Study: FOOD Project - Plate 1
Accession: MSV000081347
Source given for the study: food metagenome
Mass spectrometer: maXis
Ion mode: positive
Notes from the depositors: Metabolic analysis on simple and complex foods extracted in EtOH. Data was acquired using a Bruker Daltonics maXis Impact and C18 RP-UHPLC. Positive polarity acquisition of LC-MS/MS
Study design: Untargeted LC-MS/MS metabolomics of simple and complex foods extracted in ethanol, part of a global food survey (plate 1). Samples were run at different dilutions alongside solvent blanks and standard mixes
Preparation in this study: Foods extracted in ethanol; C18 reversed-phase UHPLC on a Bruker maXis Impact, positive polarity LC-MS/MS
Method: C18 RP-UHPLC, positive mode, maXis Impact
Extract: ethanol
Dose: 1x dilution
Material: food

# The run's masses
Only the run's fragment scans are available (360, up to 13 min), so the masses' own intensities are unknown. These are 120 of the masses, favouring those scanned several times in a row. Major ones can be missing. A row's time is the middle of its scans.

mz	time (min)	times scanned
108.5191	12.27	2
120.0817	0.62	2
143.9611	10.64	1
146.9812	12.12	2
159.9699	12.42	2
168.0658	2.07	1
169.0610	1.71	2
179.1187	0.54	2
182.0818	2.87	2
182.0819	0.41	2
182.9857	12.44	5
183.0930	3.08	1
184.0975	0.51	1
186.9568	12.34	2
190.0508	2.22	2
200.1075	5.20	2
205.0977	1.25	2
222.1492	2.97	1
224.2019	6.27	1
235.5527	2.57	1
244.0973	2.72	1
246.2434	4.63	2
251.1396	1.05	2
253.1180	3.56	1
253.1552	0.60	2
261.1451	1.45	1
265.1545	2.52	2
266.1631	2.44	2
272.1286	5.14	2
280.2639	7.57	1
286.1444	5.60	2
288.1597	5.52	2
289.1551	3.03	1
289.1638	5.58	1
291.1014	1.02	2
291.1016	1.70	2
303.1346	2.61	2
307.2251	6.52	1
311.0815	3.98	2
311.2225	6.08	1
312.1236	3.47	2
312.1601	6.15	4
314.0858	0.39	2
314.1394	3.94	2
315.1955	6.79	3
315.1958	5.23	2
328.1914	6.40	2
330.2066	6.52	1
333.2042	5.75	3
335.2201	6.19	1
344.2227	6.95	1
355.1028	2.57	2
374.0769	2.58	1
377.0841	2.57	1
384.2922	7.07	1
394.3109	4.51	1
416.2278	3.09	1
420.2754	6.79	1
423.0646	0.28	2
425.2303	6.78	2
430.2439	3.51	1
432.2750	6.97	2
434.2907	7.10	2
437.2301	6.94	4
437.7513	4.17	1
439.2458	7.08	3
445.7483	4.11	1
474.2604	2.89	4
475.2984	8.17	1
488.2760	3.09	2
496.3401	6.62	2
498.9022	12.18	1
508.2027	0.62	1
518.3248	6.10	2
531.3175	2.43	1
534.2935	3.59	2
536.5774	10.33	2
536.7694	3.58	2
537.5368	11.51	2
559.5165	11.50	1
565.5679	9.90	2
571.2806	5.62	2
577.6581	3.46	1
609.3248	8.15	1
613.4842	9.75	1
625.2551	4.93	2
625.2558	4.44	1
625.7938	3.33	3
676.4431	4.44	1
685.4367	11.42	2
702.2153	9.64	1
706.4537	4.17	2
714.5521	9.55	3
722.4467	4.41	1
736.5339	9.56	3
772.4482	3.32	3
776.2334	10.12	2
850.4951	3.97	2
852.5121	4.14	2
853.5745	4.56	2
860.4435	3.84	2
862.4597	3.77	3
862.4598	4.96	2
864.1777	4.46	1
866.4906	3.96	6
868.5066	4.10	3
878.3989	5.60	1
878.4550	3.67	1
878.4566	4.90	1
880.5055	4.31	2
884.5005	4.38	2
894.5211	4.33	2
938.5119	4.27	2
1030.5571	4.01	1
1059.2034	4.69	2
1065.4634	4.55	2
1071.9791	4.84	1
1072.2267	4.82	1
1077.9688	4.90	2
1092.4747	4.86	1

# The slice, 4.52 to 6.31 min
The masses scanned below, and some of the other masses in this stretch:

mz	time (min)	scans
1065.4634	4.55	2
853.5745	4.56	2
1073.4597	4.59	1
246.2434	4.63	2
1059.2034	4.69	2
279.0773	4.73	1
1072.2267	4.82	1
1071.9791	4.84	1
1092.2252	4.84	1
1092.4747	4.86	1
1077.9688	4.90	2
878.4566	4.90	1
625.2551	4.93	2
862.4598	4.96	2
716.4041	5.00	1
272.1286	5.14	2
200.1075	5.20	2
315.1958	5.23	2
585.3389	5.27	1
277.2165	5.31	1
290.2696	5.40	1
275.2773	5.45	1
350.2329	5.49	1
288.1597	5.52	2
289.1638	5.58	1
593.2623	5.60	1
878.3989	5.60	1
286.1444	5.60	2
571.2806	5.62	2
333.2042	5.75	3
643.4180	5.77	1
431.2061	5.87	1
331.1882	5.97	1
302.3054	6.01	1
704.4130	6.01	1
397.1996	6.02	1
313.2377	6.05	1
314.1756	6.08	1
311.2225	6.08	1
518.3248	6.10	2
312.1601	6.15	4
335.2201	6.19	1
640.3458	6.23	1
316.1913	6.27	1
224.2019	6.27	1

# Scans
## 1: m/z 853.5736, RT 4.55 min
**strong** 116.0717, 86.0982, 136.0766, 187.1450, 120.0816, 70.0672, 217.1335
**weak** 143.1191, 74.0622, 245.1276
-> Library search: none. No formula scored well. Fragments with one fitting formula: 143.1191 C7H15N2O+, 136.0766 C8H10NO+, 120.0816 C8H10N+, 116.0717 C5H10NO2+. Possible markers: 136.0766 (tyrosine immonium), 120.0816 (phenylalanine immonium).

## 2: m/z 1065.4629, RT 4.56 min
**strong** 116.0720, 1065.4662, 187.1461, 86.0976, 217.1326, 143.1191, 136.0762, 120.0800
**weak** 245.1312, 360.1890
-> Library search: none. No formula scored well. Fragments with one fitting formula: 143.1191 C7H15N2O+, 116.0720 C5H10NO2+, 86.0976 C5H12N+. Possible markers: 86.0976 (leucine or isoleucine immonium).

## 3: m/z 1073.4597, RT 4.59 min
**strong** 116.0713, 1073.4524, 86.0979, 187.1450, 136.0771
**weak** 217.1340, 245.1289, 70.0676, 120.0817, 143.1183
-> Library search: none. No formula scored well. Fragments with one fitting formula: 136.0771 C8H10NO+, 120.0817 C8H10N+, 116.0713 C5H10NO2+. Possible markers: 136.0771 (tyrosine immonium).

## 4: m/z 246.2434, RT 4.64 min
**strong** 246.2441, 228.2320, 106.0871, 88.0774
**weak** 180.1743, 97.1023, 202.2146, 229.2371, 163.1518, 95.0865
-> Tentative composition C14H32NO2+. This scan alone may not settle the call.

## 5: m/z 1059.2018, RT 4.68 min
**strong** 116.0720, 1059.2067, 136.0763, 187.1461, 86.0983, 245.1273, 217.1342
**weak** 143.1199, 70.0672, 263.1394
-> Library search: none. No formula scored well. Fragments with one fitting formula: 136.0763 C8H10NO+, 116.0720 C5H10NO2+. Possible markers: 136.0763 (tyrosine immonium).

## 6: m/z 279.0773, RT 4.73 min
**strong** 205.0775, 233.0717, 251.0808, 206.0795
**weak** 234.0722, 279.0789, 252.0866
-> C16H11N2O3+; most likely C16H10N2O3 as [M+H]+. No structure assigned.
Ranked candidates for C16H10N2O3 [M+H]+: 1-(furan-3-yl)-9H-pyrido[3,4-b]indole-3-carboxylic acid, O=C(O)c1cc2c([nH]c3ccccc32)c(-c2ccoc2)n1 0.17 | Dehydroxymethylflazine, O=C(O)c1cc2c([nH]c3ccccc32)c(-c2ccco2)n1 0.15 | not listed 0.68
Annotated peaks: m/z 205.0775 C14H9N2+ (loss of C2H2O3) | m/z 233.0717 C15H9N2O+ (loss of CH2O2) | m/z 279.0789 C16H11N2O3+ precursor

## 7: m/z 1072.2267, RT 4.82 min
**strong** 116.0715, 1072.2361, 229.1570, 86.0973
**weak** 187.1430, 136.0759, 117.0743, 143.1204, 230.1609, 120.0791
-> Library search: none. No formula scored well. Fragments with one fitting formula: 116.0715 C5H10NO2+, 86.0973 C5H12N+. Possible markers: 86.0973 (leucine or isoleucine immonium).

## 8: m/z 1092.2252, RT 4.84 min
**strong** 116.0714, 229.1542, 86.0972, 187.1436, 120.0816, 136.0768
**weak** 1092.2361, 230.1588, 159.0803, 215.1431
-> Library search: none. No formula scored well. Fragments with one fitting formula: 136.0768 C8H10NO+, 120.0816 C8H10N+, 116.0714 C5H10NO2+, 86.0972 C5H12N+. Possible markers: 136.0768 (tyrosine immonium), 120.0816 (phenylalanine immonium), 86.0972 (leucine or isoleucine immonium).

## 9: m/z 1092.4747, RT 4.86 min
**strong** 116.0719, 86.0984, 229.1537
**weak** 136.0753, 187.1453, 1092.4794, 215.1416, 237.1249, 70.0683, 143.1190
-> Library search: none. No formula scored well. Fragments with one fitting formula: 143.1190 C7H15N2O+, 116.0719 C5H10NO2+.

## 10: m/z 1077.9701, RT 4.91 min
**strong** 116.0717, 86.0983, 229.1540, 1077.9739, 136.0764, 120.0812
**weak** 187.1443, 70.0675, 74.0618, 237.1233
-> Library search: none. No formula scored well. Fragments with one fitting formula: 136.0764 C8H10NO+, 120.0812 C8H10N+, 116.0717 C5H10NO2+. Possible markers: 136.0764 (tyrosine immonium), 120.0812 (phenylalanine immonium).

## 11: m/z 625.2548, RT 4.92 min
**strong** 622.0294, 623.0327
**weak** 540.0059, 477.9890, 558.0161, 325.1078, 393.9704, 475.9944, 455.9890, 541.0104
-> Tentative composition C36H37N2O8+. Much of the strong signal is not assigned to this ion.

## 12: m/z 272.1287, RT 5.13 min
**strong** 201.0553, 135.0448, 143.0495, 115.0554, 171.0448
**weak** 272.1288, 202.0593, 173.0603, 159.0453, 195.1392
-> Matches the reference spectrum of Piperyline. Formula C16H17NO3, ion [M+H]+, structure O=C(C=CC=Cc1ccc2c(c1)OCO2)N1CCCC1. Belongs to Benzodioxoles.
Annotated peaks: m/z 115.0554 C9H7+ | m/z 135.0448 C8H7O2+ | m/z 143.0495 C10H7O+ | m/z 159.0453 C10H7O2+ | m/z 171.0448 C11H7O2+ | m/z 173.0603 C11H9O2+ from *C=CC=Cc1ccc2c(c1)OCO2 | m/z 201.0553 C12H9O3+ from *C(=O)C=CC=Cc1ccc2c(c1)OCO2 | m/z 272.1288 C16H18NO3+ precursor

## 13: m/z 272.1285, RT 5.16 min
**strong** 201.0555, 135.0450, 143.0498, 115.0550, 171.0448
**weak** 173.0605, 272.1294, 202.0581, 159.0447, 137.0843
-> [M+H]+ of Piperyline (C16H17NO3); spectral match. c12cc(C=CC=CC(=O)N3CCCC3)ccc1OCO2. Compound class: Organoheterocyclic compounds / Benzodioxoles.
Annotated peaks: m/z 115.0550 C9H7+ | m/z 135.0450 C8H7O2+ | m/z 143.0498 C10H7O+ | m/z 159.0447 C10H7O2+ | m/z 171.0448 C11H7O2+ | m/z 173.0605 C11H9O2+ from *C=CC=Cc1ccc2c(c1)OCO2 | m/z 201.0555 C12H9O3+ from *C(=O)C=CC=Cc1ccc2c(c1)OCO2 | m/z 272.1294 C16H18NO3+ precursor

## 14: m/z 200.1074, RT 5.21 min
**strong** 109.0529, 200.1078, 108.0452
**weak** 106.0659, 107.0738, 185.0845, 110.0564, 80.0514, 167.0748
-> Tentatively 3-(4-methylanilino)phenol, Cc1ccc(Nc2cccc(O)c2)cc1 or a related isomer (C13H13NO, [M+H]+). Likely class: Benzene and substituted derivatives.
Annotated peaks: m/z 106.0659 C7H8N+ (loss of C6H6O) | m/z 107.0738 C7H9N+• | m/z 108.0452 C6H6NO+ (loss of C7H8) | m/z 109.0529 C6H7NO+• | m/z 200.1078 C13H14NO+ precursor

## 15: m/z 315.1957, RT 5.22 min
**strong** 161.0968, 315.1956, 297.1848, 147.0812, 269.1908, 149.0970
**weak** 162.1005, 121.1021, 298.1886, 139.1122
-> Ion formula C20H27O3+; adduct and structure open.
Annotated peaks: m/z 121.1021 C9H13+ | m/z 139.1122 C9H15O+ | m/z 147.0812 C10H11O+ | m/z 149.0970 C10H13O+ | m/z 161.0968 C11H13O+ | m/z 269.1908 C19H25O+ (loss of CH2O2) | m/z 315.1956 C20H27O3+ precursor

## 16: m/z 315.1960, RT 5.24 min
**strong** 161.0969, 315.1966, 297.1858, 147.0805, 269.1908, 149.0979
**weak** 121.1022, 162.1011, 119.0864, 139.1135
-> Ion formula C20H27O3+; adduct and structure open.
Annotated peaks: m/z 119.0864 C9H11+ | m/z 121.1022 C9H13+ | m/z 139.1135 C9H15O+ | m/z 147.0805 C10H11O+ | m/z 149.0979 C10H13O+ | m/z 161.0969 C11H13O+ | m/z 269.1908 C19H25O+ (loss of CH2O2) | m/z 297.1858 C20H25O2+ (loss of H2O) | m/z 315.1966 C20H27O3+ precursor

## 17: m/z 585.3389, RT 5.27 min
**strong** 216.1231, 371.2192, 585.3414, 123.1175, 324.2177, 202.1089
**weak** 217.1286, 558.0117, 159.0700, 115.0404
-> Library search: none. No formula scored well. Fragments with one fitting formula: 123.1175 C9H15+, 115.0404 C5H7O3+.

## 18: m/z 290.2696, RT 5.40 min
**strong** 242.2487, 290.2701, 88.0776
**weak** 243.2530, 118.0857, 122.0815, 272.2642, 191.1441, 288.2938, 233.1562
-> Tentative composition C16H36NO3+. The call may need more than this one scan.
Ranked candidates for C16H35NO3 [M+H]+: N,N-bis(2-hydroxyethyl)dodecan-1-amine oxide, CCCCCCCCCCCC[N+]([O-])(CCO)CCO 0.39 | not listed 0.61
Annotated peaks: m/z 242.2487 C15H32NO+ (loss of CH4O2) | m/z 290.2701 C16H36NO3+ precursor

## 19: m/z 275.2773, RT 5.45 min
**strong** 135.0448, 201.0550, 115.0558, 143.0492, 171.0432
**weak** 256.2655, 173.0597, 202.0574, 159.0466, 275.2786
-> Tentative composition C16H36NO2+. The selected precursor is its M+1 isotope peak.

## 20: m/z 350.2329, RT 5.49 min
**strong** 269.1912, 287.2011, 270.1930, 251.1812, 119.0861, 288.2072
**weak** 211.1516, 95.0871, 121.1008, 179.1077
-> Ion formula C20H32NO4+; adduct and structure open.
Annotated peaks: m/z 95.0871 C7H11+ | m/z 119.0861 C9H11+ | m/z 179.1077 C11H15O2+ | m/z 251.1812 C19H23+ | m/z 269.1912 C19H25O+ | m/z 287.2011 C19H27O2+ (loss of CH5NO2)

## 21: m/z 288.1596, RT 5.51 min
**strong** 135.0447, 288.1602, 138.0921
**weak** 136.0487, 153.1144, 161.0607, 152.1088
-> [M+H]+, C17H21NO3, O=C(C=CCCc1ccc2c(c1)OCO2)N1CCCCC1, Piperanine [level 2]. (Organoheterocyclic compounds / Benzodioxoles).
Annotated peaks: m/z 135.0447 C8H7O2+ methylenedioxybenzyl or methoxybenzoyl | m/z 138.0921 C8H12NO+ from *C=CC(=O)N1CCCCC1 | m/z 152.1088 C9H14NO+ from *CC=CC(=O)N1CCCCC1 | m/z 161.0607 C10H9O2+ | m/z 288.1602 C17H22NO3+ precursor

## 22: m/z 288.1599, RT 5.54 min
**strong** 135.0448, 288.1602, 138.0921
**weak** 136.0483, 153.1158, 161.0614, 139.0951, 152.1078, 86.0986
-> [M+H]+ of Piperanine (C17H21NO3); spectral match. O=C(C=CCCc1ccc2c(c1)OCO2)N1CCCCC1.
Annotated peaks: m/z 135.0448 C8H7O2+ methylenedioxybenzyl or methoxybenzoyl | m/z 138.0921 C8H12NO+ from *C=CC(=O)N1CCCCC1 | m/z 152.1078 C9H14NO+ from *CC=CC(=O)N1CCCCC1 | m/z 161.0614 C10H9O2+ | m/z 288.1602 C17H22NO3+ precursor

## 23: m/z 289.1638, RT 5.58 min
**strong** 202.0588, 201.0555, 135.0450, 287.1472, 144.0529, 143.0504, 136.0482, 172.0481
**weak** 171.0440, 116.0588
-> Tentative composition C17H22NO3+. The selected precursor is its M+1 isotope peak.

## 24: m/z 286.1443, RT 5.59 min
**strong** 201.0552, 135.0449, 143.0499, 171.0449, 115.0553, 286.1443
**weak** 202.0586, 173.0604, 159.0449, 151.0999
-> Level 2: Piperine | C17H19NO3 | [M+H]+ | O=C(C=CC=Cc1ccc2c(c1)OCO2)N1CCCCC1. (Alkaloids and derivatives).
Annotated peaks: m/z 115.0553 C9H7+ | m/z 135.0449 C8H7O2+ | m/z 143.0499 C10H7O+ | m/z 159.0449 C10H7O2+ | m/z 171.0449 C11H7O2+ | m/z 173.0604 C11H9O2+ from *C=CC=Cc1ccc2c(c1)OCO2 | m/z 201.0552 C12H9O3+ from *C(=O)C=CC=Cc1ccc2c(c1)OCO2 | m/z 286.1443 C17H20NO3+ precursor

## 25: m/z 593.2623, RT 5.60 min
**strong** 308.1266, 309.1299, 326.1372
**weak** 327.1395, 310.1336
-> Appears at about the same time as scan 24, and the two masses fit one molecule, C17H19NO3, as [M+H]+ there and [2M+Na]+ here. So this ion is probably C34H38N2NaO6+.
Annotated peaks: m/z 308.1266 C17H19NNaO3+ | m/z 326.1372 C17H21NNaO4+

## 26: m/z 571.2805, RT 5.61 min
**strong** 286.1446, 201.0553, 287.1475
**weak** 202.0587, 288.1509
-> Appears at about the same time as scan 24, and the two masses fit one molecule, C17H19NO3, as [M+H]+ there and [2M+H]+ here. The ion is then C34H39N2O6+.
Annotated peaks: m/z 201.0553 C12H9O3+ | m/z 286.1446 C17H20NO3+

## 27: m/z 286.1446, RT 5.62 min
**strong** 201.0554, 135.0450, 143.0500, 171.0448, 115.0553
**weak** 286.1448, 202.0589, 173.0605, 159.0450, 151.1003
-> Neutral formula C17H19NO3 ([M+H]+); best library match Piperine, SMILES O=C(C=CC=Cc1ccc2c(c1)OCO2)N1CCCCC1. Belongs to Alkaloids and derivatives.
Annotated peaks: m/z 115.0553 C9H7+ | m/z 135.0450 C8H7O2+ | m/z 143.0500 C10H7O+ | m/z 159.0450 C10H7O2+ | m/z 171.0448 C11H7O2+ | m/z 173.0605 C11H9O2+ from *C=CC=Cc1ccc2c(c1)OCO2 | m/z 201.0554 C12H9O3+ from *C(=O)C=CC=Cc1ccc2c(c1)OCO2 | m/z 286.1448 C17H20NO3+ precursor

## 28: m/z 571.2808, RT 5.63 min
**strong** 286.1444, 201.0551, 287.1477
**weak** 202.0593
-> Comes out with scan 24, and the two masses fit one molecule, C17H19NO3, as [M+H]+ there and [2M+H]+ here. So this ion is probably C34H39N2O6+.
Annotated peaks: m/z 201.0551 C12H9O3+ | m/z 286.1444 C17H20NO3+

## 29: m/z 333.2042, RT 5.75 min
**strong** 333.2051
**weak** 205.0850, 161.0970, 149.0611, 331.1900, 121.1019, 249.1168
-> Tentative composition C18H30NaO4+.
Annotated peaks: m/z 121.1019 C9H13+ | m/z 149.0611 C9H9O2+ | m/z 161.0970 C11H13O+ | m/z 205.0850 C10H14NaO3+ | m/z 333.2051 C18H30NaO4+ precursor

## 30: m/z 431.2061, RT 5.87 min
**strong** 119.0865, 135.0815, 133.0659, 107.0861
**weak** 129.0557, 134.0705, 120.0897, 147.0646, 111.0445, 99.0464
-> Tentative composition C24H31O7+.
Annotated peaks: m/z 107.0861 C8H11+ | m/z 111.0445 C6H7O2+ | m/z 119.0865 C9H11+ | m/z 129.0557 C6H9O3+ | m/z 133.0659 C9H9O+ | m/z 135.0815 C9H11O+

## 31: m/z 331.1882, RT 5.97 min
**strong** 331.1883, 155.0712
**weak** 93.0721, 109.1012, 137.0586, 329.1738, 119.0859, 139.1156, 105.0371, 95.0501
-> Tentative composition C18H28NaO4+.
Annotated peaks: m/z 95.0501 C6H7O+ | m/z 109.1012 C8H13+ | m/z 119.0859 C9H11+ | m/z 137.0586 C6H10NaO2+ | m/z 155.0712 C8H11O3+ | m/z 331.1883 C18H28NaO4+ precursor

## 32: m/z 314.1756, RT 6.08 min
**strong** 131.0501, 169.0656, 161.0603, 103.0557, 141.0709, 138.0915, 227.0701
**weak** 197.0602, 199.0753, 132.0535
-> Ion formula C19H24NO3+; adduct and structure open. Likely class: Benzodioxoles.
Annotated peaks: m/z 103.0557 C8H7+ | m/z 131.0501 C9H7O+ | m/z 138.0915 C8H12NO+ | m/z 141.0709 C11H9+ | m/z 161.0603 C10H9O2+ | m/z 169.0656 C12H9O+ | m/z 197.0602 C13H9O2+

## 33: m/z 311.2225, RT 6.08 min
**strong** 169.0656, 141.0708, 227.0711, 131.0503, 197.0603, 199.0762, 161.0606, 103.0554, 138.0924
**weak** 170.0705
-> Tentative composition C18H31O4+. Another ion of the same compound would help confirm this.

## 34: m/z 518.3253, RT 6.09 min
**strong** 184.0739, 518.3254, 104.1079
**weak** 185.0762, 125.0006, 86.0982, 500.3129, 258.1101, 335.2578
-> Fragments are those of a lysophosphatidylcholine. Mass fits LPC 18:3, C26H48NO7P, as [M+H]+.
Annotated peaks: m/z 104.1079 C5H14NO+ | m/z 125.0006 C2H6O4P+ | m/z 184.0739 C5H15NO4P+ | m/z 518.3254 C26H49NO7P+ precursor

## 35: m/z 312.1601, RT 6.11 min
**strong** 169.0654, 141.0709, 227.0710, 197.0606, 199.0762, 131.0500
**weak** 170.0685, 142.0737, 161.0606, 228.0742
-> Ion formula C19H22NO3+; adduct and structure open. Likely class: Benzodioxoles.
Annotated peaks: m/z 131.0500 C9H7O+ | m/z 141.0709 C11H9+ | m/z 161.0606 C10H9O2+ | m/z 169.0654 C12H9O+ | m/z 197.0606 C13H9O2+ | m/z 199.0762 C13H11O2+ | m/z 227.0710 C14H11O3+ (loss of C5H11N)

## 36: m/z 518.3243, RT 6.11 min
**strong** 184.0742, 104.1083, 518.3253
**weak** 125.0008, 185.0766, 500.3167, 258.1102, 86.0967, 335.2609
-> LPC 18:3, C26H48NO7P, [M+H]+; lysophosphatidylcholine by its class-specific fragments.
Annotated peaks: m/z 104.1083 C5H14NO+ | m/z 125.0008 C2H6O4P+ | m/z 184.0742 C5H15NO4P+ | m/z 518.3253 C26H49NO7P+ precursor

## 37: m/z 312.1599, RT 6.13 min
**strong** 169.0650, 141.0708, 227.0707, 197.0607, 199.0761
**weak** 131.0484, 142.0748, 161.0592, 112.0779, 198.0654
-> Ion formula C19H22NO3+; adduct and structure open. Likely class: Benzodioxoles.
Annotated peaks: m/z 141.0708 C11H9+ | m/z 169.0650 C12H9O+ | m/z 197.0607 C13H9O2+ | m/z 199.0761 C13H11O2+ | m/z 227.0707 C14H11O3+ (loss of C5H11N)

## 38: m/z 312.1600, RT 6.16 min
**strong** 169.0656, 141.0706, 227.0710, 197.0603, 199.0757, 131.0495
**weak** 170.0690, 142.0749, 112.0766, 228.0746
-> Ion formula C19H22NO3+; adduct and structure open. Likely class: Benzodioxoles.
Annotated peaks: m/z 112.0766 C6H10NO+ | m/z 131.0495 C9H7O+ | m/z 141.0706 C11H9+ | m/z 169.0656 C12H9O+ | m/z 197.0603 C13H9O2+ | m/z 199.0757 C13H11O2+ | m/z 227.0710 C14H11O3+ (loss of C5H11N)

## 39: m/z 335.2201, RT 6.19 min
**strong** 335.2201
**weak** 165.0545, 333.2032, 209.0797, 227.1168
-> Tentative composition C18H32NaO4+.

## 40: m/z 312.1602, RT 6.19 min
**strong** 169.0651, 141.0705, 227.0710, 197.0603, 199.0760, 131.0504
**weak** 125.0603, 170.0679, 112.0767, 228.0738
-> Ion formula C19H22NO3+; adduct and structure open. Likely class: Benzodioxoles.
Annotated peaks: m/z 112.0767 C6H10NO+ | m/z 125.0603 C7H9O2+ | m/z 131.0504 C9H7O+ | m/z 141.0705 C11H9+ | m/z 169.0651 C12H9O+ | m/z 197.0603 C13H9O2+ | m/z 199.0760 C13H11O2+ | m/z 227.0710 C14H11O3+ (loss of C5H11N)

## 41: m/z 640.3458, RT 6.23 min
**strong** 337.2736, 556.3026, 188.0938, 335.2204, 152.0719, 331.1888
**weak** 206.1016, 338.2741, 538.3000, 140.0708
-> C29H55NO12P+; most likely C29H54NO12P as [M+H]+. No structure assigned. Likely class: Glycerophospholipids.
Ranked candidates for C29H54NO12P [M+H]+: CCCCCC=CCC=CCCCCCCCC(=O)OCC(O)COP(=O)(O)OCCNCC1(O)OCC(O)C(O)C1O 0.44 | CCCCCC=CCC=CCCCCCCCC(=O)OC(CO)COP(=O)(O)OCCNCC1(O)OCC(O)C(O)C1O 0.27 | Hexosyl LPE 18:2, CCCCCC=CCC=CCCCCCCCC(=O)OC(CO)COP(=O)(O)OCCNC1OC(CO)C(O)C(O)C1O 0.06 | not listed 0.23
Annotated peaks: m/z 140.0708 C7H10NO2+ | m/z 152.0719 C8H10NO2+ | m/z 188.0938 C8H14NO4+ | m/z 331.1888 C13H32O7P+ | m/z 538.3000 C21H49NO12P+

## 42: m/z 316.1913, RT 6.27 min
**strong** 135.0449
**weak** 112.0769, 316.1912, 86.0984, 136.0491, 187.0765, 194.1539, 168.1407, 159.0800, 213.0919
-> Likely piperettine, O=C(CCCCC=Cc1ccc2c(c1)OCO2)N1CCCCC1 (C19H25NO3, [M+H]+). Likely class: Benzodioxoles.
Ranked candidates for C19H25NO3 [M+H]+: piperettine, O=C(CCCCC=Cc1ccc2c(c1)OCO2)N1CCCCC1 0.79 | not listed 0.21
Annotated peaks: m/z 112.0769 C6H10NO+ from *C(=O)N1CCCCC1 | m/z 135.0449 C8H7O2+ | m/z 187.0765 C12H11O2+ | m/z 316.1912 C19H26NO3+ precursor

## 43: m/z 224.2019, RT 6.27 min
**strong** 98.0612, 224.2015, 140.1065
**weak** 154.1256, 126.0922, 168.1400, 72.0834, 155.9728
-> A weak lead: FA 10:2 amide of isobutylamine, C14H25NO, [M+H]+. This scan alone may not settle the call.
Annotated peaks: m/z 98.0612 C5H8NO+ | m/z 126.0922 C7H12NO+ (loss of C7H14) | m/z 168.1400 C10H18NO+ (loss of C4H8) | m/z 224.2015 C14H26NO+ precursor

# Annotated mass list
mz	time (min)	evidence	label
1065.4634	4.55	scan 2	unknown
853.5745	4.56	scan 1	unknown
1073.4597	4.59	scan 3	unknown
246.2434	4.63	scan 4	tentatively C14H32NO2+
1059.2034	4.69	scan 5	unknown
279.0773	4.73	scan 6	probably C16H10N2O3 [M+H]+
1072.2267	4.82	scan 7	unknown
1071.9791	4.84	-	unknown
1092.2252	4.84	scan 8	unknown
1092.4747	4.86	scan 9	unknown
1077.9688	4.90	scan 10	unknown
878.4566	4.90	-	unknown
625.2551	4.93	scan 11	tentatively C36H37N2O8+ (the spectrum may be mixed)
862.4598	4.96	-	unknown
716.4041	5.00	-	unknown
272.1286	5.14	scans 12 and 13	putatively Piperyline, C16H17NO3 [M+H]+
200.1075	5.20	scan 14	tentatively 3-(4-methylanilino)phenol or an isomer, C13H13NO [M+H]+
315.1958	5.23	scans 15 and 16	C20H27O3+
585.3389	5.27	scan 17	unknown
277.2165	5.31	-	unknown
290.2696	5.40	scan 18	tentatively C16H36NO3+
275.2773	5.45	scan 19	perhaps an isotope peak of C16H36NO2+
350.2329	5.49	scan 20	C20H32NO4+
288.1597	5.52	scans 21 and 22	putatively Piperanine, C17H21NO3 [M+H]+
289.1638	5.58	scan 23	perhaps an isotope peak of C17H22NO3+
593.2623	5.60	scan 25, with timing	probably [2M+Na]+ of the molecule that gives 286.1444 (putatively Piperine)
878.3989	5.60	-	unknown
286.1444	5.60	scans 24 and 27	putatively Piperine, C17H19NO3 [M+H]+
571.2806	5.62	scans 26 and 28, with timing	probably [2M+H]+ of the molecule that gives 286.1444 (putatively Piperine)
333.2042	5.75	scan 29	tentatively C18H30NaO4+
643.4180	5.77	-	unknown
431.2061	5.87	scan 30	tentatively C24H31O7+
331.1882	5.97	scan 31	tentatively C18H28NaO4+
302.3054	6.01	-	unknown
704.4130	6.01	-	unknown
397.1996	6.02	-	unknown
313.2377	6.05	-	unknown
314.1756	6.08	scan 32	C19H24NO3+
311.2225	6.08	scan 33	tentatively C18H31O4+
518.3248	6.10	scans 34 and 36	LPC 18:3, C26H48NO7P [M+H]+
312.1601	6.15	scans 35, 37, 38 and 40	C19H22NO3+
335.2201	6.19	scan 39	tentatively C18H32NaO4+
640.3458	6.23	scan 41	probably C29H54NO12P [M+H]+
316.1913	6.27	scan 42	likely piperettine, C19H25NO3 [M+H]+
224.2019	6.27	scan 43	tentatively FA 10:2 amide of isobutylamine, C14H25NO [M+H]+

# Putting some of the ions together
- At 5.60 min, 3 masses probably come from one molecule, putatively Piperine (C17H19NO3): 286.1444 [M+H]+, 571.2806 [2M+H]+ and 593.2623 [2M+Na]+.